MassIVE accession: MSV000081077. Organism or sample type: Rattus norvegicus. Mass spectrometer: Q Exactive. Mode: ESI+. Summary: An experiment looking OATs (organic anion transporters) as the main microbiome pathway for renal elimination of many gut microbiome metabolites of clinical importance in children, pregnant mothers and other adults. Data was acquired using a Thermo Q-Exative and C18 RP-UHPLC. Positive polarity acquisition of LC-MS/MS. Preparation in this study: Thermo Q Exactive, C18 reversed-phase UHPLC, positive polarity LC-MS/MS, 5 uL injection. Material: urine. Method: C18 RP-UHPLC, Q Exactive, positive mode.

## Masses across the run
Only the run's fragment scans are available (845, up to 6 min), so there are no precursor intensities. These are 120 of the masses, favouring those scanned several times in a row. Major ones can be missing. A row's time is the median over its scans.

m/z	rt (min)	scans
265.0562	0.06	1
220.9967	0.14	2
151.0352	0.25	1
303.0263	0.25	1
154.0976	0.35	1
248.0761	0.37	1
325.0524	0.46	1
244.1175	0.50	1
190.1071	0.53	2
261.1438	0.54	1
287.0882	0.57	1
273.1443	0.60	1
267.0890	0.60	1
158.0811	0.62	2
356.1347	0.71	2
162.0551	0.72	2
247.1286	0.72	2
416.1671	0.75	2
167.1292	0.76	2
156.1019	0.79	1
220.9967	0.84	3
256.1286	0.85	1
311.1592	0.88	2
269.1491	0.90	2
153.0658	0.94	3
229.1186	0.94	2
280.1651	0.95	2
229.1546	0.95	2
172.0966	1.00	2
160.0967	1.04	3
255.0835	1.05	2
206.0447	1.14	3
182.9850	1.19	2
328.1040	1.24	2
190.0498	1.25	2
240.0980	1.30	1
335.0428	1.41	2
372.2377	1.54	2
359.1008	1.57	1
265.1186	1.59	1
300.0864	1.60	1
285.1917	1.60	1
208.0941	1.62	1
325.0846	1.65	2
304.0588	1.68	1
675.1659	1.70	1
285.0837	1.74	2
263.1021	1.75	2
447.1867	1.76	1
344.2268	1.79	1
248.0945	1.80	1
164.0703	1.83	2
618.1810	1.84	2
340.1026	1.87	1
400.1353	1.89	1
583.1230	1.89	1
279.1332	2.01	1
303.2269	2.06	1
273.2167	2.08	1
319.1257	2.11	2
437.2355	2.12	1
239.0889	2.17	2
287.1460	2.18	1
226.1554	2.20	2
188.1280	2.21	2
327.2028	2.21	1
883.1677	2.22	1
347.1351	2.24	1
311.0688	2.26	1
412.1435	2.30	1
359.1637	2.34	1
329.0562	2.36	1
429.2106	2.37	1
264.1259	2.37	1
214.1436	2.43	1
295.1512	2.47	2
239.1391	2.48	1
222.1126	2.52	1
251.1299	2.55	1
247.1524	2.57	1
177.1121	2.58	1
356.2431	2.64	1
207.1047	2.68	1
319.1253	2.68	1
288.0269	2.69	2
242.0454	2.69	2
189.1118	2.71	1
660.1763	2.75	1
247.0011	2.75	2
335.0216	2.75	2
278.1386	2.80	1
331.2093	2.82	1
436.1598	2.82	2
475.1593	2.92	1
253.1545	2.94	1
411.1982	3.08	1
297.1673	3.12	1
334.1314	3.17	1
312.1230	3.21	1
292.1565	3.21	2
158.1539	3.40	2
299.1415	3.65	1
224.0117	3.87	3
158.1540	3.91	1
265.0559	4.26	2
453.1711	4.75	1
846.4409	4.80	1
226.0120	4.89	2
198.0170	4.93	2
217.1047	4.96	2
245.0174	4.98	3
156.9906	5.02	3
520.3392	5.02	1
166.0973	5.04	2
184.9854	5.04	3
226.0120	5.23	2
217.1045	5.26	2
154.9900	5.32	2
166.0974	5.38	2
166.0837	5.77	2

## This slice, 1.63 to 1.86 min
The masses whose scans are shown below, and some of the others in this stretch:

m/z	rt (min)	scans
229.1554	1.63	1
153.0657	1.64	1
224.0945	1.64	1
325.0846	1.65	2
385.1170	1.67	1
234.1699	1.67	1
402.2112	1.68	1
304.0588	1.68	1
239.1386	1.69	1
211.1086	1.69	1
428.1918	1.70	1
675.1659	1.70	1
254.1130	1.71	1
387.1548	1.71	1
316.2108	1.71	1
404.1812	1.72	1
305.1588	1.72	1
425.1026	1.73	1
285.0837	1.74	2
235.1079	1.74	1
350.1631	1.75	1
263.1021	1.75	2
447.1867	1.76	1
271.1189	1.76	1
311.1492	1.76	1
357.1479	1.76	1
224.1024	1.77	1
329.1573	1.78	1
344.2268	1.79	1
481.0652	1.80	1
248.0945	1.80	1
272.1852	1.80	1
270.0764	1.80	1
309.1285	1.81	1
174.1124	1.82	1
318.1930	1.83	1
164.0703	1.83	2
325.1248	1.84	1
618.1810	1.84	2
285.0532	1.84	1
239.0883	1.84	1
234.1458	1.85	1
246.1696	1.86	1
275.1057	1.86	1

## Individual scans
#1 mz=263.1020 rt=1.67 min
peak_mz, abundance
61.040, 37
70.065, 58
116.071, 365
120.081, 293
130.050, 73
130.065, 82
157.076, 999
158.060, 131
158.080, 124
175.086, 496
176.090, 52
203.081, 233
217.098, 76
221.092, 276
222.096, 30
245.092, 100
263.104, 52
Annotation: Likely formula C13H14N2O4 ([M+H]+, ion C13H15N2O4+). Likely class: Indoles and derivatives.
Possible structures for C13H14N2O4 [M+H]+ (probability):
  CC(=O)N1C(C(=O)O)CC2(O)c3ccccc3NC12: 40%
  2-acetamido-3-(2-oxo-1,3-dihydroindol-3-yl)propanoic acid, CC(=O)NC(CC1C(=O)Nc2ccccc21)C(=O)O: 16%
  something else: 44%
Annotated peaks:
  263.104: precursor
  245.092: C13H13N2O3+
  221.092: C11H13N2O3+
  217.098: C12H13N2O2+
  203.081: C11H11N2O2+
  175.086: C10H11N2O+
  158.060: C10H8NO+
  157.076: C10H9N2+
  130.065: C9H8N+
  130.050: C5H8NO3+
  120.081: C8H10N+
  116.071: C5H10NO2+
  70.065: C4H8N+

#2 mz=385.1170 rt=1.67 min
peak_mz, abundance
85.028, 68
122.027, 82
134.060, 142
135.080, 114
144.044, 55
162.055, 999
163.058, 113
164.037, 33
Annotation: Ranked ion formulas (unconfirmed): C15H21N4O6S+ 0.55. Top candidate: [M+H]+ of C15H20N4O6S. Under C15H21N4O6S+: assigned ions: 162.055 C9H8NO2+, 144.044 C9H6NO+, 135.080 C9H11O+, 134.060 C8H8NO+, 122.027 C3H8NO2S+, 85.028 C4H5O2+.

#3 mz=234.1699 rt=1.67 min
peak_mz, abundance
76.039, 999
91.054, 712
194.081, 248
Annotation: Best ion formula, uncertain: C11H24NO4+.
Annotated peaks:
  91.054: C7H7+
  76.039: C2H6NO2+

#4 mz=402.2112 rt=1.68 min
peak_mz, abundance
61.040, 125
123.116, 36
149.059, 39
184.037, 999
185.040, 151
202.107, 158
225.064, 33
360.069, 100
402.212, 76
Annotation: Likely formula C19H31NO8 ([M+H]+, ion C19H32NO8+). Likely class: Carboxylic acids and derivatives. This scan alone may not settle the call.
Possible structures for C19H31NO8 [M+H]+ (probability):
  CC1(C)CC(OC(=O)CCC(=O)O)CC(C)(C)N1CCOC(=O)CCC(=O)O (in silico): 18%
  something else: 82%
Annotated peaks:
  402.212: precursor
  202.107: C9H16NO4+
  184.037: C8H8O5+•

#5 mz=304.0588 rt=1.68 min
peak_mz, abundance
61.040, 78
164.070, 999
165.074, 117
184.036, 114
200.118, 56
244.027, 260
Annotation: Ranked ion formulas (unconfirmed): C10H14N3O6S+ 0.30.

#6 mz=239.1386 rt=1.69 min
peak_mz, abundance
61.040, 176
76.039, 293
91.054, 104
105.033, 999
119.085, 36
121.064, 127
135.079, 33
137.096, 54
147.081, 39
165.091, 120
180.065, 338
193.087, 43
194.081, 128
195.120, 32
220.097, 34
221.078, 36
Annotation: Likely formula C12H15NO3 ([M+NH4]+, ion C12H19N2O3+).
Annotated peaks:
  194.081: C10H12NO3+
  180.065: C9H10NO3+
  165.091: C10H13O2+
  137.096: C9H13O+
  121.064: C8H9O+
  105.033: C7H5O+
  91.054: C7H7+
  76.039: C2H6NO2+

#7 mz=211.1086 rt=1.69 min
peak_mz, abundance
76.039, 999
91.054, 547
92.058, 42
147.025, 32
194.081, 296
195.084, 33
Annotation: [M+NH4]+ of C10H11NO3, probably Phenylacetylglycine, O=C(O)CNC(=O)Cc1ccccc1. Likely class: Carboxylic acids and derivatives.
Possible structures for C10H11NO3 [M+NH4]+ (probability):
  Phenylacetylglycine, O=C(O)CNC(=O)Cc1ccccc1: 90%
  something else: 10%
Annotated peaks:
  194.081: C10H12NO3+
  91.054: C7H7+ benzyl/tropylium
  76.039: C2H6NO2+

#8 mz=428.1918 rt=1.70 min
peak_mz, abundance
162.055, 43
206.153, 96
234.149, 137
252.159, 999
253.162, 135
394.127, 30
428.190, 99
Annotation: Best ion formula, uncertain: C20H30NO9+.
Annotated peaks:
  428.190: precursor
  252.159: C14H22NO3+
  234.149: C14H20NO2+
  206.153: C13H20NO+
  162.055: C9H8NO2+

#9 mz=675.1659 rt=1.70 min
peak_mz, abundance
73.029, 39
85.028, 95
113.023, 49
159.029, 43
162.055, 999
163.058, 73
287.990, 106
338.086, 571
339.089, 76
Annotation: Best ion formula, uncertain: C30H31N2O16+.
Annotated peaks:
  338.086: C15H16NO8+
  162.055: C9H8NO2+
  159.029: C6H7O5+
  113.023: C5H5O3+
  85.028: C4H5O2+

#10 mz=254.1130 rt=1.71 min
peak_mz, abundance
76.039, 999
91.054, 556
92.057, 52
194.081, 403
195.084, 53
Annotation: Level 4: C11H16N3O4+.
Annotated peaks:
  194.081: C10H12NO3+
  91.054: C7H7+
  76.039: C2H6NO2+

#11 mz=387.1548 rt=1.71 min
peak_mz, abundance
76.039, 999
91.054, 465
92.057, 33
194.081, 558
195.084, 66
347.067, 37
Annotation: The ion is C20H23N2O6+. Likely class: Carboxylic acids and derivatives.
Annotated peaks:
  194.081: C10H12NO3+
  91.054: C7H7+
  76.039: C2H6NO2+

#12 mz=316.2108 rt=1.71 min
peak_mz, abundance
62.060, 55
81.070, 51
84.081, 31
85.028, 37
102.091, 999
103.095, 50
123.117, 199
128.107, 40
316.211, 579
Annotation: Likely formula C16H29NO5 ([M+H]+, ion C16H30NO5+). Likely class: Fatty Acyls.
Possible structures for C16H29NO5 [M+H]+ (probability):
  COC(=O)CCC(=O)OCCN1C(C)(C)CC(O)CC1(C)C: 11%
  CC1(C)CC(OC(=O)CCCC(=O)O)CC(C)(C)N1CCO (in silico): 3%
  COC(=O)CCC(=O)OC1CC(C)(C)N(CCO)C(C)(C)C1 (in silico): 3%
  something else: 83%
Annotated peaks:
  316.211: precursor
  123.117: C9H15+
  102.091: C5H12NO+
  81.070: C6H9+
  62.060: C2H8NO+

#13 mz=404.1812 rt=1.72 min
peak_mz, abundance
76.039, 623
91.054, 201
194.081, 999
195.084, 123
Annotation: [2M+NH4]+ of C10H11NO3, probably Phenylacetylglycine, O=C(O)CNC(=O)Cc1ccccc1. Another ion of the same compound would help confirm this.
Annotated peaks:
  194.081: C10H12NO3+
  91.054: C7H7+ benzyl/tropylium
  76.039: C2H6NO2+

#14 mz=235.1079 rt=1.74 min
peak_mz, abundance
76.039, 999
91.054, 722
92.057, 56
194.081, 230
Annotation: The ion is C12H15N2O3+. Likely class: Carboxylic acids and derivatives.
Annotated peaks:
  194.081: C10H12NO3+
  91.054: C7H7+
  76.039: C2H6NO2+

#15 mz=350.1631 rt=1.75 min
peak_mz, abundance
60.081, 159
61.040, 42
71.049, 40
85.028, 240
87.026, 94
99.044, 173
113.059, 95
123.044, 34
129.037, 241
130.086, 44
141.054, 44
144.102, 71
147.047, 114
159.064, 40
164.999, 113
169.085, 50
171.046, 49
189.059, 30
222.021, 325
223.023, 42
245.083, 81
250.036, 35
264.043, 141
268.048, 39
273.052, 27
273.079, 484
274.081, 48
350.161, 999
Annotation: Low-mass fragments fit 144.102 C7H14NO2+, 99.044 C5H7O2+, 85.028 C4H5O2+, 71.049 C4H7O+, 60.081 C3H10N+. Often a marker: 85.028 (the acylcarnitine marker); isomers are possible.

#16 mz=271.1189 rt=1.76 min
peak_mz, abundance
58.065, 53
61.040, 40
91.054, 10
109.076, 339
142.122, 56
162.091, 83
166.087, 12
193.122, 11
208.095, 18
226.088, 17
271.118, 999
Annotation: Ranked ion formulas (unconfirmed): C14H15N4O2+ 0.79. Top candidate: [M+H]+ of C14H14N4O2. Under C14H15N4O2+: fragment formulas: 162.091 C10H12NO+, 109.076 C6H9N2+, 58.065 C3H8N+.

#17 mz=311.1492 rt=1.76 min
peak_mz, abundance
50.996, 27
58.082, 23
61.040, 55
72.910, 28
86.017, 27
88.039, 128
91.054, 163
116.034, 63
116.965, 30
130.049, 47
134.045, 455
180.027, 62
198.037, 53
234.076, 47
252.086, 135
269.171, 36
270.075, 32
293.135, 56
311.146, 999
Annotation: Low-mass fragments fit 130.049 C5H8NO3+, 116.034 C4H6NO3+, 91.054 C7H7+, 88.039 C3H6NO2+. Often a marker: 91.054 (benzyl or tropylium); isomers are possible.

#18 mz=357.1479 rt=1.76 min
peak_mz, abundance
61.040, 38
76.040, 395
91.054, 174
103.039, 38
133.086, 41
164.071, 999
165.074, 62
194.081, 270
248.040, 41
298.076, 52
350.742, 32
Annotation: Low-mass fragments fit 91.054 C7H7+, 76.040 C2H6NO2+. Often a marker: 91.054 (benzyl or tropylium); isomers are possible. Ranked ion formulas (unconfirmed): C16H25N2O5S+ 0.24.

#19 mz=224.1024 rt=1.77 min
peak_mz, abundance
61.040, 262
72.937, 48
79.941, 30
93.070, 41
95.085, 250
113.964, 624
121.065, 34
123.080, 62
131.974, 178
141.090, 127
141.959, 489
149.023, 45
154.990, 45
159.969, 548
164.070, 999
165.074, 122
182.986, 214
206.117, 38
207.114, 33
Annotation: Low-mass fragments fit 123.080 C8H11O+, 95.085 C7H11+.

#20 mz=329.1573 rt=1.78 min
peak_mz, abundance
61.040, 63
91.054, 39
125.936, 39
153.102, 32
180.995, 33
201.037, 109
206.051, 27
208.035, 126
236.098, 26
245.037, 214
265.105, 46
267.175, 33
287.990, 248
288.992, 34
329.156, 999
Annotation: Low-mass fragments fit 153.102 C8H13N2O+, 91.054 C7H7+. Often a marker: 91.054 (benzyl or tropylium); isomers are possible.

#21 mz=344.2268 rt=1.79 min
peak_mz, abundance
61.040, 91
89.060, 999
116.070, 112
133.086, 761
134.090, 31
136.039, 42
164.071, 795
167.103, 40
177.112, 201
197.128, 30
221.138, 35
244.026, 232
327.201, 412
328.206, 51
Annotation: The ion is C14H34NO8+. Likely class: Organooxygen compounds.
Annotated peaks:
  327.201: C14H31O8+
  177.112: C8H17O4+
  164.071: C9H10NO2+
  133.086: C6H13O3+
  89.060: C4H9O2+

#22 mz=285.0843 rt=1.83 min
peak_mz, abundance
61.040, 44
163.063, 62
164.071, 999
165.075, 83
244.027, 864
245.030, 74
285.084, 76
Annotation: Elutes with scan 1, and the two masses fit one molecule, C13H14N2O4, as [M+H]+ there and [M+Na]+ here. The ion is then C13H14N2NaO4+.
Annotated peaks:
  285.084: precursor
  164.071: C9H10NO2+

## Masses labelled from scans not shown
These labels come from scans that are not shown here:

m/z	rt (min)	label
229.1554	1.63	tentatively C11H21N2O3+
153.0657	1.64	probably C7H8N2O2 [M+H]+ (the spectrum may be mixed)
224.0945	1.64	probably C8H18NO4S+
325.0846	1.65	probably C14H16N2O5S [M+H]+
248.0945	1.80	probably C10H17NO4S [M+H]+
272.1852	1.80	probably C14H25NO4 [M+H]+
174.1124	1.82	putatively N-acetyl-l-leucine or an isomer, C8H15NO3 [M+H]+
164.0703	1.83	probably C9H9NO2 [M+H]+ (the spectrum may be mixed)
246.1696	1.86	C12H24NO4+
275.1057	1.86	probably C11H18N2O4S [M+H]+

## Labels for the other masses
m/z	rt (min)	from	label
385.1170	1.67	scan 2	unassigned
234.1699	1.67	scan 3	tentatively C11H24NO4+
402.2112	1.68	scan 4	probably C19H31NO8 [M+H]+
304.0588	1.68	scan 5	unassigned
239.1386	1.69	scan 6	probably C12H15NO3 [M+NH4]+
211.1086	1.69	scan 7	likely Phenylacetylglycine, C10H11NO3 [M+NH4]+
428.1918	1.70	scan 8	tentatively C20H30NO9+
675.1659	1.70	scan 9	tentatively C30H31N2O16+
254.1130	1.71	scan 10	C11H16N3O4+
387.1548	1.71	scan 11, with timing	probably [2M+H]+ of the molecule that gives 404.1812 (likely Phenylacetylglycine)
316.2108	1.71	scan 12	probably C16H29NO5 [M+H]+
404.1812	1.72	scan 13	likely Phenylacetylglycine, C10H11NO3 [2M+NH4]+
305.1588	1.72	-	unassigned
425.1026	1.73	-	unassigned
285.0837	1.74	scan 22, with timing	probably [M+Na]+ of the molecule that gives 263.1021 (C13H14N2O4)
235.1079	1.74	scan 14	C12H15N2O3+
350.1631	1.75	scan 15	unassigned
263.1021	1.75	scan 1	probably C13H14N2O4 [M+H]+
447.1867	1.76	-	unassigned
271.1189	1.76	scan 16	unassigned
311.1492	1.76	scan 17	unassigned
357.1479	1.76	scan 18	unassigned
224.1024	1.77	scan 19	unassigned
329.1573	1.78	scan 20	unassigned
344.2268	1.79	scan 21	C14H34NO8+
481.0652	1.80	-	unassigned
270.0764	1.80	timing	probably [M+Na]+ of the molecule that gives 248.0945 (C10H17NO4S)
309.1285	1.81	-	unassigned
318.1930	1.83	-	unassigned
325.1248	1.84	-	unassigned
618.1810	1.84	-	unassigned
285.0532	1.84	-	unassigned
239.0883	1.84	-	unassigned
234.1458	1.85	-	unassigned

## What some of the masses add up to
- At 1.72 min, 2 masses probably come from one molecule, likely Phenylacetylglycine (C10H11NO3): 404.1812 [2M+NH4]+ and 387.1548 [2M+H]+.
- At 1.75 min, 2 masses probably come from one molecule, C13H14N2O4: 263.1021 [M+H]+ and 285.0837 [M+Na]+.
- At 1.80 min, 2 masses probably come from one molecule, C10H17NO4S: 248.0945 [M+H]+ and 270.0764 [M+Na]+.